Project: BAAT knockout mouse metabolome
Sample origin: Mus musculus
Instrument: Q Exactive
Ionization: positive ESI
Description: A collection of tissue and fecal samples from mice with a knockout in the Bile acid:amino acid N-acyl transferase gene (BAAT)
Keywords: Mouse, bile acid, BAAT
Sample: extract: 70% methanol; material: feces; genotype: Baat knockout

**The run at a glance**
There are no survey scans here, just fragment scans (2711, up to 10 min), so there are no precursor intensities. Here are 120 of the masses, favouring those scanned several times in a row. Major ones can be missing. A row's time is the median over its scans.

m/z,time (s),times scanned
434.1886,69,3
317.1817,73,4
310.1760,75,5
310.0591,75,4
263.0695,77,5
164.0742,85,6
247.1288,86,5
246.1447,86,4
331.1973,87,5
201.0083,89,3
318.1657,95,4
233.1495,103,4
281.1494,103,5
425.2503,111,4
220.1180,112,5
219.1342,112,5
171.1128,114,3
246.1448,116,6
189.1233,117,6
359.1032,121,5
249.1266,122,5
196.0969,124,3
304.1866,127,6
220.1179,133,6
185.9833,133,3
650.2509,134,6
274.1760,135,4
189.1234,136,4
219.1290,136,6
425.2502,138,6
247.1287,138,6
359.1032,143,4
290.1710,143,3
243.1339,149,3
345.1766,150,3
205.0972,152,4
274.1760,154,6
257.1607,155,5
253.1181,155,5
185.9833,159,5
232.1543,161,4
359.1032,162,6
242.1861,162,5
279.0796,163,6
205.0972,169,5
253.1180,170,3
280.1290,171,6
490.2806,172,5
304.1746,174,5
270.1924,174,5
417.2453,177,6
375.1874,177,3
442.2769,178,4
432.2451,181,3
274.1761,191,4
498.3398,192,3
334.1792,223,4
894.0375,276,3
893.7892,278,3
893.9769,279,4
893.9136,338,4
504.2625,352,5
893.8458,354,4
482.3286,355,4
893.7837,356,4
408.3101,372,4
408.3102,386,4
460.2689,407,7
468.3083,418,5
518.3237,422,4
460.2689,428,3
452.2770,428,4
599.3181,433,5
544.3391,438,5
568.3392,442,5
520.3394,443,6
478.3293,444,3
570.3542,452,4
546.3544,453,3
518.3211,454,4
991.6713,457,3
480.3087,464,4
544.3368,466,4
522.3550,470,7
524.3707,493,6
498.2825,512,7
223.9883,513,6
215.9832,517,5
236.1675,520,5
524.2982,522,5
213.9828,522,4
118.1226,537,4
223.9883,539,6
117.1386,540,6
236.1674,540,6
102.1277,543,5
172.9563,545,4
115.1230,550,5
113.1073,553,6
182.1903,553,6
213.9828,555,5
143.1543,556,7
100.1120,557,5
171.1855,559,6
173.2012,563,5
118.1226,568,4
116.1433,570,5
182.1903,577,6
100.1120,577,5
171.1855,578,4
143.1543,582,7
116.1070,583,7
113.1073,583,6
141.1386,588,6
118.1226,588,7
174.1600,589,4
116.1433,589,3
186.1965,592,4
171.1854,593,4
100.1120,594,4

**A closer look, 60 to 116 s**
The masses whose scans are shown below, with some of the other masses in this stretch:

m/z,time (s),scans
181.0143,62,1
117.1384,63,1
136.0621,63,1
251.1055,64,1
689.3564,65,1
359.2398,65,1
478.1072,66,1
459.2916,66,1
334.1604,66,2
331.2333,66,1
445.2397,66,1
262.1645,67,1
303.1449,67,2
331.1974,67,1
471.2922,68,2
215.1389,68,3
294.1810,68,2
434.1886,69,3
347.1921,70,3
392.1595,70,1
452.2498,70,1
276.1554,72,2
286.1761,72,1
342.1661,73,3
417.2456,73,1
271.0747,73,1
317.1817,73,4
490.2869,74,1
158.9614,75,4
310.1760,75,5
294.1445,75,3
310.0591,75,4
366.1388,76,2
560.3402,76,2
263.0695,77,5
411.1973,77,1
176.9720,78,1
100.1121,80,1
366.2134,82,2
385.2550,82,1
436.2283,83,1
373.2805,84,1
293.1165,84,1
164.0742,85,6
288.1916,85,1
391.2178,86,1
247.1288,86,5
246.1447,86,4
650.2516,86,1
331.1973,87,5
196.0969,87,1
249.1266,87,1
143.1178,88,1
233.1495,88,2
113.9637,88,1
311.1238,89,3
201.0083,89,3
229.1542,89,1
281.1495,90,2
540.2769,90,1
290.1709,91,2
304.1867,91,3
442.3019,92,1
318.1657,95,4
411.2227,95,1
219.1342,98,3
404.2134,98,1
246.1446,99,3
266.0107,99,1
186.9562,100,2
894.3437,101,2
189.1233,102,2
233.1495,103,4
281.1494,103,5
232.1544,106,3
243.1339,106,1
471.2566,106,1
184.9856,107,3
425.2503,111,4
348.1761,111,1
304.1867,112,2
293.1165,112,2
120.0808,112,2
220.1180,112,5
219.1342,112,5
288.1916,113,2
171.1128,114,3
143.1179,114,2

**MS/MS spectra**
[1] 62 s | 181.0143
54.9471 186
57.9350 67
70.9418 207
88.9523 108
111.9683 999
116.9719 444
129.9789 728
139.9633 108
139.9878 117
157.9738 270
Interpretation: Likely inorganic or metal-containing ion.

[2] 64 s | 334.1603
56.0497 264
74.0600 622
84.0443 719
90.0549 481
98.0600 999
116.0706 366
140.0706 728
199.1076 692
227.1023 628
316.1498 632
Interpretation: Ion C13H24N3O7+, likely [M+H]+ of C13H23N3O7; structure open.
Annotated peaks: m/z 316.1498 C13H22N3O6+ (loss of H2O); m/z 227.1023 C10H15N2O4+; m/z 199.1076 C9H15N2O3+; m/z 140.0706 C7H10NO2+; m/z 116.0706 C5H10NO2+; m/z 98.0600 C5H8NO+; m/z 90.0549 C3H8NO2+; m/z 84.0443 C4H6NO+; m/z 74.0600 C3H8NO+; m/z 56.0497 C3H6N+

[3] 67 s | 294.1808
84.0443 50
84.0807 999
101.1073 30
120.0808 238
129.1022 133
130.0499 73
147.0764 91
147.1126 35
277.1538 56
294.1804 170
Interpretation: Level 3: related to the [M+H]+ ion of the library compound, NCCCCC(NC(=O)Cc1ccccc1)C(=O)O, with +CH3N (+29.0265 Da). Likely C15H23N3O3, observed as [M+H]+. The link is tentative.
Annotated peaks: m/z 294.1804 C15H24N3O3+ (precursor); m/z 277.1538 C15H21N2O3+ (loss of NH3); m/z 147.1126 C6H15N2O2+; m/z 129.1022 C6H13N2O+; m/z 120.0808 C8H10N+; m/z 101.1073 C5H13N2+; m/z 84.0807 C5H10N+

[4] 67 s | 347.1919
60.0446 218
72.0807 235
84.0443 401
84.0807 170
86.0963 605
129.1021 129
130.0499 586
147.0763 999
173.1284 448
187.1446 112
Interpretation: Ion C14H27N4O6+, likely [M+H]+ of C14H26N4O6; structure open. Likely class: Polypeptides.
Candidates for C14H26N4O6 [M+H]+, with the chance of each: Leu-Ser-Gln, CC(C)CC(N)C(=O)NC(CO)C(=O)NC(CCC(N)=O)C(=O)O, p=8%; Ser-Leu-Gln, CC(C)CC(NC(=O)C(N)CO)C(=O)NC(CCC(N)=O)C(=O)O, p=6%; something else, p=86%
Annotated peaks: m/z 187.1446 C9H19N2O2+; m/z 173.1284 C8H17N2O2+; m/z 147.0763 C5H11N2O3+; m/z 130.0499 C5H8NO3+; m/z 129.1021 C6H13N2O+; m/z 86.0963 C5H12N+; m/z 84.0807 C5H10N+; m/z 84.0443 C4H6NO+; m/z 72.0807 C4H10N+; m/z 60.0446 C2H6NO+

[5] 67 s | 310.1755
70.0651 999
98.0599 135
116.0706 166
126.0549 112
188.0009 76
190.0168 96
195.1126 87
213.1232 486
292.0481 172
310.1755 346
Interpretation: [M+H]+ of C15H23N3O4; probably Pro-Pro-Pro, O=C(O)C1CCCN1C(=O)C1CCCN1C(=O)C1CCCN1 or a near isomer. Likely class: Polypeptides.
Annotated peaks: m/z 310.1755 C15H24N3O4+ (precursor); m/z 213.1232 C10H17N2O3+ (loss of C5H7NO); m/z 195.1126 C10H15N2O2+; m/z 126.0549 C6H8NO2+; m/z 116.0706 C5H10NO2+; m/z 98.0599 C5H8NO+; m/z 70.0651 C4H8N+

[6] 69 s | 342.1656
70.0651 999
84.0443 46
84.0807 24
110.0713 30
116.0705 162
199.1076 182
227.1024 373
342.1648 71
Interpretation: [M+H]+ of C15H23N3O6; probably Pro-Glu-Pro, O=C(O)CCC(NC(=O)C1CCCN1)C(=O)N1CCCC1C(=O)O or a near isomer. Likely class: Polypeptides.
Annotated peaks: m/z 342.1648 C15H24N3O6+ (precursor); m/z 227.1024 C10H15N2O4+; m/z 199.1076 C9H15N2O3+; m/z 116.0705 C5H10NO2+; m/z 84.0443 C4H6NO+; m/z 70.0651 C4H8N+

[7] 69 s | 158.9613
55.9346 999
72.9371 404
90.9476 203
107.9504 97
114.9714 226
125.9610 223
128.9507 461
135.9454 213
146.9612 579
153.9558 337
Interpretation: Likely salt cluster ion.

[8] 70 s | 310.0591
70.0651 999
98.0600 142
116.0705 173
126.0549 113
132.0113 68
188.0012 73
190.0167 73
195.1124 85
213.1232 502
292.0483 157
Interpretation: Ion C10H16NO8S+, likely [M+H]+ of C10H15NO8S; structure open. This scan alone may not settle the call.
Annotated peaks: m/z 292.0483 C10H14NO7S+ (loss of H2O); m/z 190.0167 C6H8NO4S+; m/z 188.0012 C6H6NO4S+; m/z 132.0113 C4H6NO2S+; m/z 126.0549 C6H8NO2+; m/z 116.0705 C5H10NO2+; m/z 98.0600 C5H8NO+; m/z 70.0651 C4H8N+

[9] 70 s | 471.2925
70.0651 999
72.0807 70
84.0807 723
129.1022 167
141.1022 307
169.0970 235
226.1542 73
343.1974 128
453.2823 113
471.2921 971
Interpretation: Ion C21H39N6O6+, likely [M+H]+ of C21H38N6O6; structure open. Likely class: Polypeptides.
Candidates for C21H38N6O6 [M+H]+, with the chance of each: CC(NC(=O)C1CCCN1C(=O)C(N)CCCCN)C(=O)NCC(=O)NC(C(=O)O)C(C)C (in silico), p=17%; something else, p=83%
Annotated peaks: m/z 471.2921 C21H39N6O6+ (precursor); m/z 453.2823 C21H37N6O5+ (loss of H2O); m/z 343.1974 C15H27N4O5+; m/z 226.1542 C11H20N3O2+; m/z 169.0970 C8H13N2O2+; m/z 141.1022 C7H13N2O+; m/z 129.1022 C6H13N2O+; m/z 84.0807 C5H10N+; m/z 72.0807 C4H10N+; m/z 70.0651 C4H8N+

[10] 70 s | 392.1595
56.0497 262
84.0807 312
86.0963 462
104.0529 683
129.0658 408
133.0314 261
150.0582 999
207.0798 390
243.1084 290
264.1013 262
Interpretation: Ion C14H26N5O6S+, likely [M+H]+ of C14H25N5O6S; structure open.
Candidates for C14H25N5O6S [M+H]+, with the chance of each: CSCCC(NC(=O)CNC(=O)CNC(=O)CNC(=O)C(C)N)C(=O)O (in silico), p=21%; something else, p=79%
Annotated peaks: m/z 264.1013 C9H18N3O4S+; m/z 243.1084 C9H15N4O4+; m/z 207.0798 C7H15N2O3S+; m/z 150.0582 C5H12NO2S+; m/z 133.0314 C5H9O2S+; m/z 129.0658 C5H9N2O2+; m/z 104.0529 C4H10NS+; m/z 86.0963 C5H12N+; m/z 84.0807 C5H10N+; m/z 56.0497 C3H6N+

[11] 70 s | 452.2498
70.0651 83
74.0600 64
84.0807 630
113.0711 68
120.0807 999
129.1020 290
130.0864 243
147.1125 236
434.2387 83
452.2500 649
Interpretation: Ion C21H34N5O6+, likely [M+H]+ of C21H33N5O6; structure open. Likely class: Polypeptides.
Candidates for C21H33N5O6 [M+H]+, with the chance of each: CC(N)C(=O)NC(CO)C(=O)NC(Cc1ccccc1)C(=O)NC(CCCCN)C(=O)O (in silico), p=22%; something else, p=78%
Annotated peaks: m/z 452.2500 C21H34N5O6+ (precursor); m/z 434.2387 C21H32N5O5+ (loss of H2O); m/z 147.1125 C6H15N2O2+; m/z 130.0864 C6H12NO2+; m/z 129.1020 C6H13N2O+; m/z 120.0807 C8H10N+; m/z 113.0711 C5H9N2O+; m/z 84.0807 C5H10N+; m/z 74.0600 C3H8NO+; m/z 70.0651 C4H8N+

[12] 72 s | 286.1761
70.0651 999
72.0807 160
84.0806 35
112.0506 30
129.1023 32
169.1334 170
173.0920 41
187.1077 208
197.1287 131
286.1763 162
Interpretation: Tentatively Val-Pro-Ala, CC(NC(=O)C1CCCN1C(=O)C(N)C(C)C)C(=O)O or a related isomer (C13H23N3O4, [M+H]+).
Annotated peaks: m/z 286.1763 C13H24N3O4+ (precursor); m/z 197.1287 C10H17N2O2+ (loss of C3H7NO2); m/z 187.1077 C8H15N2O3+ (loss of C5H9NO); m/z 173.0920 C7H13N2O3+; m/z 169.1334 C9H17N2O+; m/z 72.0807 C4H10N+; m/z 70.0651 C4H8N+

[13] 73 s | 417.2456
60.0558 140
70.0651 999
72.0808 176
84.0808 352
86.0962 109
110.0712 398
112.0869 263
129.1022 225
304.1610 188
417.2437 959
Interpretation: Tentatively Arg-Glu-Ile, CCC(C)C(NC(=O)C(CCC(=O)O)NC(=O)C(N)CCCN=C(N)N)C(=O)O or a related isomer (C17H32N6O6, [M+H]+). Likely class: Polypeptides.
Candidates for C17H32N6O6 [M+H]+, with the chance of each: Arg-Glu-Ile, CCC(C)C(NC(=O)C(CCC(=O)O)NC(=O)C(N)CCCN=C(N)N)C(=O)O, p=17%; Arg-Glu-Leu, CC(C)CC(NC(=O)C(CCC(=O)O)NC(=O)C(N)CCCN=C(N)N)C(=O)O, p=11%; something else, p=72%
Annotated peaks: m/z 417.2437 C17H33N6O6+ (precursor); m/z 304.1610 C11H22N5O5+; m/z 129.1022 C6H13N2O+; m/z 112.0869 C5H10N3+; m/z 110.0712 C5H8N3+; m/z 86.0962 C5H12N+; m/z 84.0808 C5H10N+; m/z 72.0808 C4H10N+; m/z 70.0651 C4H8N+

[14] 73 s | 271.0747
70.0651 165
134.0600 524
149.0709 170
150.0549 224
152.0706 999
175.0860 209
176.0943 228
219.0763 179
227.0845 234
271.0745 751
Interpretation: Tentatively Cc1ncc(CO)c(C2NC(C(=O)O)CS2)c1O (C11H14N2O4S, [M+H]+). Likely class: Carboxylic acids and derivatives.
Candidates for C11H14N2O4S [M+H]+, with the chance of each: Cc1ncc(CO)c(C2NC(C(=O)O)CS2)c1O, p=56%; Cc1ncc(CO)c(C=NC(CS)C(=O)O)c1O (in silico), p=7%; something else, p=37%
Annotated peaks: m/z 271.0745 C11H15N2O4S+ (precursor); m/z 227.0845 C10H15N2O2S+ (loss of CO2); m/z 219.0763 C11H11N2O3+; m/z 176.0943 C10H12N2O+•; m/z 175.0860 C10H11N2O+ (loss of CH4O3S); m/z 152.0706 C8H10NO2+; m/z 150.0549 C8H8NO2+; m/z 149.0709 C8H9N2O+; m/z 134.0600 C8H8NO+; m/z 70.0651 C4H8N+

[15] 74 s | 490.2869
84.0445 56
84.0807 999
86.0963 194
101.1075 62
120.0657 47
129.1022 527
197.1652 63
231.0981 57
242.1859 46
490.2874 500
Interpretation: Ion C21H40N5O8+, likely [M+H]+ of C21H39N5O8; structure open.
Annotated peaks: m/z 490.2874 C21H40N5O8+ (precursor); m/z 242.1859 C12H24N3O2+; m/z 231.0981 C9H15N2O5+; m/z 197.1652 C11H21N2O+; m/z 129.1022 C6H13N2O+; m/z 120.0657 C4H10NO3+; m/z 101.1075 C5H13N2+; m/z 86.0963 C5H12N+; m/z 84.0807 C5H10N+; m/z 84.0445 C4H6NO+

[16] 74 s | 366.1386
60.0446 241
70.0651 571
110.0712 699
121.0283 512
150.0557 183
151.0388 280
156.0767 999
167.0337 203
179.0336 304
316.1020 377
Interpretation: The ion is C14H24NO10+. Likely class: Organooxygen compounds. This scan alone may not settle the call.
Annotated peaks: m/z 316.1020 C13H18NO8+; m/z 179.0336 C9H7O4+; m/z 167.0337 C8H7O4+; m/z 151.0388 C8H7O3+; m/z 150.0557 C8H8NO2+; m/z 121.0283 C7H5O2+; m/z 70.0651 C4H8N+; m/z 60.0446 C2H6NO+

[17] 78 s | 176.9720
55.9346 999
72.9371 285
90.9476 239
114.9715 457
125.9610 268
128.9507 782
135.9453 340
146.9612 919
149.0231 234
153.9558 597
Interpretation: Likely inorganic or metal-containing ion.

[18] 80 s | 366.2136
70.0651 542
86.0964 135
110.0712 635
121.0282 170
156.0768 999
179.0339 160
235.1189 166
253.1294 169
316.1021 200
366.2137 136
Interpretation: Ion C17H28N5O4+, likely [M+H]+ of C17H27N5O4; structure open.
Candidates for C17H27N5O4 [M+H]+, with the chance of each: CC(C)CC(N)C(=O)N1CCCC1C(=O)NC(Cc1cnc[nH]1)C(=O)O, p=49%; CCC(C)C(N)C(=O)N1CCCC1C(=O)NC(Cc1cnc[nH]1)C(=O)O, p=6%; something else, p=45%
Annotated peaks: m/z 366.2137 C17H28N5O4+ (precursor); m/z 253.1294 C11H17N4O3+; m/z 235.1189 C11H15N4O2+; m/z 179.0339 C9H7O4+; m/z 156.0768 C6H10N3O2+; m/z 121.0282 C7H5O2+; m/z 110.0712 C5H8N3+; m/z 86.0964 C5H12N+; m/z 70.0651 C4H8N+

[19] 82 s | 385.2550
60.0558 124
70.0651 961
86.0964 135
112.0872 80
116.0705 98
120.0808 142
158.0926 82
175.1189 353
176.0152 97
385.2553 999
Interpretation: Ion C17H33N6O4+, likely [M+H]+ of C17H32N6O4; structure open. Likely class: Polypeptides.
Candidates for C17H32N6O4 [M+H]+, with the chance of each: leucylprolylarginine, CC(C)CC(N)C(=O)N1CCCC1C(=O)NC(CCCN=C(N)N)C(=O)O, p=18%; Ile-Pro-Arg, CCC(C)C(N)C(=O)N1CCCC1C(=O)NC(CCCN=C(N)N)C(=O)O, p=12%; something else, p=70%
Annotated peaks: m/z 385.2553 C17H33N6O4+ (precursor); m/z 175.1189 C6H15N4O2+; m/z 158.0926 C6H12N3O2+; m/z 120.0808 C8H10N+; m/z 116.0705 C5H10NO2+; m/z 112.0872 C5H10N3+; m/z 86.0964 C5H12N+; m/z 70.0651 C4H8N+

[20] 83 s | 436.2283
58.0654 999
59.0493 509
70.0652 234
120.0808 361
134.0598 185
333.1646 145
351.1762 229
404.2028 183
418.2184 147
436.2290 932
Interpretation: Mass differences fit H2O to 418.2184, CH4O to 404.2028. Fragments with one fitting formula: 120.0808 C8H10N+, 70.0652 C4H8N+, 59.0493 C3H7O+, 58.0654 C3H8N+. Possible markers: 120.0808 (phenylalanine immonium), 70.0652 (proline immonium). Ranked ion formulas (unconfirmed): C18H34N3O9+ 0.47. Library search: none.

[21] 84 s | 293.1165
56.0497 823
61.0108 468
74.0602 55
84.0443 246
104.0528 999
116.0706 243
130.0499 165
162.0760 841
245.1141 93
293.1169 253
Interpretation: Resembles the [M+H]+ spectrum of met-val (CSCCC(N)C(=O)NC(C(=O)O)C(C)C, m/z 249.1267); the precursor differs by +CO2. Likely C11H20N2O5S, observed as [M+H]+. The link is tentative.
Annotated peaks: m/z 293.1169 C11H21N2O5S+ (precursor); m/z 162.0760 C6H12NO4+; m/z 116.0706 C5H10NO2+; m/z 104.0528 C4H10NS+; m/z 84.0443 C4H6NO+; m/z 74.0602 C3H8NO+; m/z 61.0108 C2H5S+; m/z 56.0497 C3H6N+

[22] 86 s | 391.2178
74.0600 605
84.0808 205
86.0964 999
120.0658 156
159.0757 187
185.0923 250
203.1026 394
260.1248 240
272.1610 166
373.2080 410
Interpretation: Ion C16H31N4O7+, likely [M+H]+ of C16H30N4O7; structure open. Likely class: Polypeptides.
Candidates for C16H30N4O7 [M+H]+, with the chance of each: CC(C)CC(N)C(=O)NCC(=O)NC(C(=O)NC(C(=O)O)C(C)O)C(C)O (in silico), p=13%; something else, p=87%
Annotated peaks: m/z 373.2080 C16H29N4O6+ (loss of H2O); m/z 272.1610 C12H22N3O4+; m/z 260.1248 C10H18N3O5+; m/z 203.1026 C8H15N2O4+; m/z 185.0923 C8H13N2O3+; m/z 159.0757 C6H11N2O3+; m/z 120.0658 C4H10NO3+; m/z 86.0964 C5H12N+; m/z 84.0808 C5H10N+; m/z 74.0600 C3H8NO+

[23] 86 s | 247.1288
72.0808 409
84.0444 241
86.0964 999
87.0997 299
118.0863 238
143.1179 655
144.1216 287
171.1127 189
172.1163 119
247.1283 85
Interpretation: Level 3: related to the [M+H]+ ion of Gly-Ile, CCC(C)C(NC(=O)CN)C(=O)O, with +C2H2O2 (+58.0055 Da). That gives C10H18N2O5 ([M+H]+). The formula is firmer than the structure.
Annotated peaks: m/z 247.1283 C10H19N2O5+ (precursor); m/z 171.1127 C8H15N2O2+ (loss of C2H4O3); m/z 143.1179 C7H15N2O+; m/z 118.0863 C5H12NO2+; m/z 86.0964 C5H12N+; m/z 84.0444 C4H6NO+; m/z 72.0808 C4H10N+

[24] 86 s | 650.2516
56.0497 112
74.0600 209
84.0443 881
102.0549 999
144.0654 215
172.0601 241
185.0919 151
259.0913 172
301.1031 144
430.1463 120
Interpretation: Ion C25H40N5O15+, likely [M+H]+ of C25H39N5O15; structure open. Likely class: Polypeptides.
Candidates for C25H39N5O15 [M+H]+, with the chance of each: CC(=O)NC(CCC(=O)O)C(=O)NC(CCC(=O)O)C(=O)NC(CCC(=O)O)C(=O)NC(C(=O)NC(C(=O)O)C(C)O)C(C)O (in silico), p=19%; something else, p=81%
Annotated peaks: m/z 430.1463 C17H24N3O10+; m/z 301.1031 C12H17N2O7+; m/z 259.0913 C8H13N5O5+•; m/z 185.0919 C8H13N2O3+; m/z 172.0601 C7H10NO4+; m/z 144.0654 C6H10NO3+; m/z 102.0549 C4H8NO2+; m/z 84.0443 C4H6NO+; m/z 74.0600 C3H8NO+; m/z 56.0497 C3H6N+

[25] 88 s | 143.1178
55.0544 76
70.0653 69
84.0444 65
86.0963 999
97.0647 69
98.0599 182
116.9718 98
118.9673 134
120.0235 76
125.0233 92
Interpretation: The ion is C7H15N2O+. May be an in-source fragment.
Annotated peaks: m/z 98.0599 C5H8NO+ (loss of C2H7N); m/z 97.0647 C6H9O+ (loss of CH6N2); m/z 86.0963 C5H12N+ (loss of C2H3NO); m/z 84.0444 C4H6NO+ (loss of C3H9N); m/z 70.0653 C4H8N+ (loss of C3H7NO); m/z 55.0544 C4H7+ (loss of C3H8N2O)

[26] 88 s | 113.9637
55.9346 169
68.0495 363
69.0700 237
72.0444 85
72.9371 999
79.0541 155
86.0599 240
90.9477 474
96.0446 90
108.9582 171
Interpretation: Likely iron adduct ion: FeC2H4NO+.

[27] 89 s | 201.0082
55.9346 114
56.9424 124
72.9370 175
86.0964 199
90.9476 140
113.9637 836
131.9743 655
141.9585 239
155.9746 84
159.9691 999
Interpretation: Likely inorganic or metal-containing ion.

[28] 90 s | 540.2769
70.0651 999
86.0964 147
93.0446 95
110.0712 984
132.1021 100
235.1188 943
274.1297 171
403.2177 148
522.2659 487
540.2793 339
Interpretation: Ion C23H38N7O8+, likely [M+H]+ of C23H37N7O8; structure open. Likely class: Polypeptides.
Annotated peaks: m/z 540.2793 C23H38N7O8+ (precursor); m/z 522.2659 C23H36N7O7+ (loss of H2O); m/z 403.2177 C17H31N4O7+; m/z 274.1297 C13H16N5O2+; m/z 235.1188 C11H15N4O2+; m/z 132.1021 C6H14NO2+; m/z 110.0712 C5H8N3+; m/z 93.0446 C5H5N2+; m/z 86.0964 C5H12N+; m/z 70.0651 C4H8N+

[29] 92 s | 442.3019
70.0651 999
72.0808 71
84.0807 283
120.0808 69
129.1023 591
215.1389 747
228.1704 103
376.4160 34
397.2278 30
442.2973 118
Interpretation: Ion C21H40N5O5+, likely [M+H]+ of C21H39N5O5; structure open.
Candidates for C21H39N5O5 [M+H]+, with the chance of each: CC(C)C(NC(=O)C1CCCN1C(=O)C(NC(=O)C(N)CCCCN)C(C)C)C(=O)O (in silico), p=19%; something else, p=81%
Annotated peaks: m/z 442.2973 C21H40N5O5+ (precursor); m/z 228.1704 C11H22N3O2+; m/z 215.1389 C10H19N2O3+; m/z 129.1023 C6H13N2O+; m/z 120.0808 C8H10N+; m/z 84.0807 C5H10N+; m/z 72.0808 C4H10N+; m/z 70.0651 C4H8N+

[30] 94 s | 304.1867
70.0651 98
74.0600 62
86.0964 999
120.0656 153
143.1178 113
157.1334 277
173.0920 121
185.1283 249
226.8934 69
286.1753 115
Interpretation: Ion C13H26N3O5+, likely [M+H]+ of C13H25N3O5; structure open. Likely class: Polypeptides.
Candidates for C13H25N3O5 [M+H]+, with the chance of each: Ile-Ala-Thr, CCC(C)C(N)C(=O)NC(C)C(=O)NC(C(=O)O)C(C)O, p=23%; Ile-Thr-Ala, CCC(C)C(N)C(=O)NC(C(=O)NC(C)C(=O)O)C(C)O, p=4%; something else, p=73%
Annotated peaks: m/z 286.1753 C13H24N3O4+ (loss of H2O); m/z 185.1283 C9H17N2O2+; m/z 173.0920 C7H13N2O3+; m/z 157.1334 C8H17N2O+; m/z 143.1178 C7H15N2O+; m/z 120.0656 C4H10NO3+; m/z 86.0964 C5H12N+; m/z 74.0600 C3H8NO+; m/z 70.0651 C4H8N+

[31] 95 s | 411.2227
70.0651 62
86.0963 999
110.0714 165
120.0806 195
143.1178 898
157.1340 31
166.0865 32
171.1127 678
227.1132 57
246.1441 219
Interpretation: Fragments with one fitting formula: 171.1127 C8H15N2O2+, 143.1178 C7H15N2O+, 120.0806 C8H10N+, 110.0714 C5H8N3+, 86.0963 C5H12N+, 70.0651 C4H8N+. Possible markers: 120.0806 (phenylalanine immonium), 110.0714 (histidine immonium), 86.0963 (leucine or isoleucine immonium). Ranked ion formulas (unconfirmed): C19H31N4O6+ 0.10. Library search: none.

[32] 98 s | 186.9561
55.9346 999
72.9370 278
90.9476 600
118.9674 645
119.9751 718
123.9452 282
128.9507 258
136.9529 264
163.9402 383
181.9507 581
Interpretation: Likely inorganic or metal-containing ion.

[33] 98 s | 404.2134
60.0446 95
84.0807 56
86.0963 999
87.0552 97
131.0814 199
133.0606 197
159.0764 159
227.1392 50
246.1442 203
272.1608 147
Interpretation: Ion formula probably C16H30N5O7+.
Candidates for C16H29N5O7 [M+H]+, with the chance of each: CC(C)CC(NC(=O)C(C)NC(=O)C(N)CO)C(=O)NC(CC(N)=O)C(=O)O, p=22%; something else, p=78%
Annotated peaks: m/z 272.1608 C12H22N3O4+; m/z 246.1442 C10H20N3O4+; m/z 227.1392 C11H19N2O3+; m/z 159.0764 C6H11N2O3+; m/z 133.0606 C4H9N2O3+; m/z 131.0814 C5H11N2O2+; m/z 87.0552 C3H7N2O+; m/z 86.0963 C5H12N+; m/z 84.0807 C5H10N+; m/z 60.0446 C2H6NO+

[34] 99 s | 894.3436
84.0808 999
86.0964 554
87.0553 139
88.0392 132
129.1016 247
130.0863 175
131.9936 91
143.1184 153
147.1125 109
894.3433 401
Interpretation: Fragments with one fitting formula: 147.1125 C6H15N2O2+, 143.1184 C7H15N2O+, 130.0863 C6H12NO2+, 88.0392 C3H6NO2+, 87.0553 C3H7N2O+, 86.0964 C5H12N+, 84.0808 C5H10N+. Possible markers: 86.0964 (leucine or isoleucine immonium), 84.0808 (lysine or pipecolate immonium). No confident formula. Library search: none.

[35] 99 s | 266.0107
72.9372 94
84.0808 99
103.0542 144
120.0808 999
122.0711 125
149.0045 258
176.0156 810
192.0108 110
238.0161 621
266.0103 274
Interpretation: Likely iron adduct ion: FeC10H12NO4+.

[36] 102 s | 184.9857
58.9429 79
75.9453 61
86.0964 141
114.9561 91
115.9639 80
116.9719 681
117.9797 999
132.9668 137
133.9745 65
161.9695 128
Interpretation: Likely inorganic or metal-containing ion.

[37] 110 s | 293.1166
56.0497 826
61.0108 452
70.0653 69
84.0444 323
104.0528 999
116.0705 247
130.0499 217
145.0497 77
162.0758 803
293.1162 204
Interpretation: Ion C11H21N2O5S+, likely [M+H]+ of C11H20N2O5S; structure open. Likely class: Carboxylic acids and derivatives.
Annotated peaks: m/z 293.1162 C11H21N2O5S+ (precursor); m/z 162.0758 C6H12NO4+; m/z 145.0497 C6H9O4+; m/z 130.0499 C5H8NO3+; m/z 116.0705 C5H10NO2+; m/z 104.0528 C4H10NS+; m/z 84.0444 C4H6NO+; m/z 70.0653 C4H8N+; m/z 61.0108 C2H5S+; m/z 56.0497 C3H6N+

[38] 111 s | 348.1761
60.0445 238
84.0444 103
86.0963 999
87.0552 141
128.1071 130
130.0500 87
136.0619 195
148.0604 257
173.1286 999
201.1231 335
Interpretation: Ion C14H26N3O7+, likely [M+H]+ of C14H25N3O7; structure open. Likely class: Polypeptides.
Candidates for C14H25N3O7 [M+H]+, with the chance of each: Leu-Ser-Glu, CC(C)CC(N)C(=O)NC(CO)C(=O)NC(CCC(=O)O)C(=O)O, p=17%; something else, p=83%
Annotated peaks: m/z 201.1231 C9H17N2O3+; m/z 173.1286 C8H17N2O2+; m/z 148.0604 C5H10NO4+; m/z 130.0500 C5H8NO3+; m/z 128.1071 C7H14NO+; m/z 87.0552 C3H7N2O+; m/z 86.0963 C5H12N+; m/z 84.0444 C4H6NO+; m/z 60.0445 C2H6NO+

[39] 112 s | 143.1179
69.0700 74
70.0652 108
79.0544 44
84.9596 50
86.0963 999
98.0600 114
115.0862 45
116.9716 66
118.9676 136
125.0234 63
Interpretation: The ion is C7H15N2O+. May be an in-source fragment.
Annotated peaks: m/z 115.0862 C5H11N2O+ (loss of C2H4); m/z 98.0600 C5H8NO+ (loss of C2H7N); m/z 86.0963 C5H12N+ (loss of C2H3NO); m/z 79.0544 C6H7+; m/z 70.0652 C4H8N+ (loss of C3H7NO); m/z 69.0700 C5H9+ (loss of C2H6N2O)

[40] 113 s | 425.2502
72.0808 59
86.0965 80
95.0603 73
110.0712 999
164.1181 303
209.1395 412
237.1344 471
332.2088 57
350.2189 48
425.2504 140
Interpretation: Ion C19H33N6O5+, likely [M+H]+ of C19H32N6O5; structure open. Likely class: Polypeptides.
Candidates for C19H32N6O5 [M+H]+, with the chance of each: CC(C)CC(NC(=O)C(NC(=O)C(N)Cc1cnc[nH]1)C(C)C)C(=O)NCC(=O)O (in silico), p=14%; CCC(C)C(NC(=O)C(NC(=O)C(N)Cc1cnc[nH]1)C(C)C)C(=O)NCC(=O)O (in silico), p=5%; something else, p=81%
Annotated peaks: m/z 425.2504 C19H33N6O5+ (precursor); m/z 350.2189 C17H28N5O3+ (loss of C2H5NO2); m/z 332.2088 C17H26N5O2+ (loss of C2H7NO3); m/z 237.1344 C11H17N4O2+; m/z 209.1395 C10H17N4O+; m/z 164.1181 C9H14N3+; m/z 110.0712 C5H8N3+; m/z 95.0603 C5H7N2+; m/z 86.0965 C5H12N+; m/z 72.0808 C4H10N+

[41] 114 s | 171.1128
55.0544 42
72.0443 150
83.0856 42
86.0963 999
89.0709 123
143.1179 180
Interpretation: The ion is C8H15N2O2+.
Annotated peaks: m/z 143.1179 C7H15N2O+ (loss of CO); m/z 89.0709 C3H9N2O+ (loss of C5H6O); m/z 86.0963 C5H12N+ (loss of C3H3NO2); m/z 83.0856 C6H11+ (loss of C2H4N2O2); m/z 72.0443 C3H6NO+ (loss of C5H9NO); m/z 55.0544 C4H7+

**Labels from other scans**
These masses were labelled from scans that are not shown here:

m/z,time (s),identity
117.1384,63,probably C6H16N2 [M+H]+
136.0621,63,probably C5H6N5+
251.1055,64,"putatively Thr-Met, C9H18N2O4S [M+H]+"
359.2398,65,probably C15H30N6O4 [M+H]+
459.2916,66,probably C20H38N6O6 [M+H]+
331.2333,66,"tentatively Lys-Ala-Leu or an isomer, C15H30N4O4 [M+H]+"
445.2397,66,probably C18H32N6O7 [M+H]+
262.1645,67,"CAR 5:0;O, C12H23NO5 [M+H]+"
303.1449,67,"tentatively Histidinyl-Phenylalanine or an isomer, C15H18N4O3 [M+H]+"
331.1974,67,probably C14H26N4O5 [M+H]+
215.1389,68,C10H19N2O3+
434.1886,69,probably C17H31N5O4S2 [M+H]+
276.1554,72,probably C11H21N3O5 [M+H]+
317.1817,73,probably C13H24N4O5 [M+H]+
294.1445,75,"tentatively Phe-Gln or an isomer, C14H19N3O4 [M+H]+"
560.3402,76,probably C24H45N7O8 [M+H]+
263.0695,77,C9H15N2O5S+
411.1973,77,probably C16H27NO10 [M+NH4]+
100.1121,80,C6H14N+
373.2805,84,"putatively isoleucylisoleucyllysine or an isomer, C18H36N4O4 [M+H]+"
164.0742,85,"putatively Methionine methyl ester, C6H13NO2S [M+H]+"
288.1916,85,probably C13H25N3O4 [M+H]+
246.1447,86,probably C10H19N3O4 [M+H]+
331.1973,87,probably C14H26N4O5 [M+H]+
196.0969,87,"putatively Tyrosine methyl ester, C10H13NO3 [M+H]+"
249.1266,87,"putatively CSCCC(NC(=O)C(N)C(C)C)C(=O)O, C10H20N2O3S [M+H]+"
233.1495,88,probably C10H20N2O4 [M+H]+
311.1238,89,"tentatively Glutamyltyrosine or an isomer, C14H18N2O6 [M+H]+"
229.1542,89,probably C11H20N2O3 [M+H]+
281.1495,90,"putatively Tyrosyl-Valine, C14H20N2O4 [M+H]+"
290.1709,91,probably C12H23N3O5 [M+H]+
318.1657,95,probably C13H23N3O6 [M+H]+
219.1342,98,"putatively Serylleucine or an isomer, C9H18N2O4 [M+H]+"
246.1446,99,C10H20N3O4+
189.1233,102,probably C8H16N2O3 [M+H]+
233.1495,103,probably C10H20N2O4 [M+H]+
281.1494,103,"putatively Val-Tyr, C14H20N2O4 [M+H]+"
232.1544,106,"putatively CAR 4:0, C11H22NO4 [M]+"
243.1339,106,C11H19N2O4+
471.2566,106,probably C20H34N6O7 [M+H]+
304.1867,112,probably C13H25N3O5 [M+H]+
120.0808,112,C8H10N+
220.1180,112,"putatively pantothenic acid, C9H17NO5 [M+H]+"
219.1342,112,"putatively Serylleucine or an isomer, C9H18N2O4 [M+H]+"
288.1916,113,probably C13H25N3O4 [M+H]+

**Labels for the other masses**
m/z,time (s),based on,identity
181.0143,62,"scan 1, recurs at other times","probably an inorganic or metal-containing ion (perhaps background, or a peak's tail)"
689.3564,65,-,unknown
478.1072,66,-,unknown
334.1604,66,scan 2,probably C13H23N3O7 [M+H]+
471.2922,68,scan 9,probably C21H38N6O6 [M+H]+
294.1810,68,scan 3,probably C15H23N3O3 [M+H]+
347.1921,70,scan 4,probably C14H26N4O6 [M+H]+
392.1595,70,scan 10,probably C14H25N5O6S [M+H]+
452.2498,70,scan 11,probably C21H33N5O6 [M+H]+
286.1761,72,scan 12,"tentatively Val-Pro-Ala or an isomer, C13H23N3O4 [M+H]+"
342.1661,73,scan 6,"likely Pro-Glu-Pro or an isomer, C15H23N3O6 [M+H]+"
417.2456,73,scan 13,"tentatively Arg-Glu-Ile or an isomer, C17H32N6O6 [M+H]+"
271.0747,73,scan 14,"tentatively Cc1ncc(CO)c(C2NC(C(=O)O)CS2)c1O, C11H14N2O4S [M+H]+"
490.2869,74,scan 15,probably C21H39N5O8 [M+H]+
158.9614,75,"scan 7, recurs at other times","probably a salt cluster ion (perhaps background, or a peak's tail)"
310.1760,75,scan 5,"likely Pro-Pro-Pro or an isomer, C15H23N3O4 [M+H]+"
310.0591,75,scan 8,probably C10H15NO8S [M+H]+
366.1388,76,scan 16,probably C14H24NO10+
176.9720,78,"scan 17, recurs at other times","probably an inorganic or metal-containing ion (perhaps background, or a peak's tail)"
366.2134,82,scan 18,probably C17H27N5O4 [M+H]+
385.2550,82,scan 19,probably C17H32N6O4 [M+H]+
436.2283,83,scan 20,unknown
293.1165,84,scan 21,probably C11H20N2O5S [M+H]+
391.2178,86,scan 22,probably C16H30N4O7 [M+H]+
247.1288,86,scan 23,probably C10H18N2O5 [M+H]+
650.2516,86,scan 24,probably C25H39N5O15 [M+H]+
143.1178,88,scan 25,C7H15N2O+
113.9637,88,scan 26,probably an iron adduct ion
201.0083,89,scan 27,probably an inorganic or metal-containing ion
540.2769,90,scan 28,probably C23H37N7O8 [M+H]+
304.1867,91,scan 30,probably C13H25N3O5 [M+H]+
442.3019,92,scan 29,probably C21H39N5O5 [M+H]+
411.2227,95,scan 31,unknown
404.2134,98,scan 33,tentatively C16H30N5O7+
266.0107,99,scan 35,probably an iron adduct ion
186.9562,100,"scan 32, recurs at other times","probably an inorganic or metal-containing ion (perhaps background, or a peak's tail)"
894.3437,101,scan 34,unknown
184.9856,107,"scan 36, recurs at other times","probably an inorganic or metal-containing ion (perhaps background, or a peak's tail)"
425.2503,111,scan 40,probably C19H32N6O5 [M+H]+
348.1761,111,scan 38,probably C14H25N3O7 [M+H]+
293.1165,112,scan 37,probably C11H20N2O5S [M+H]+
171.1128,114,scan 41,C8H15N2O2+
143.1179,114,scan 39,C7H15N2O+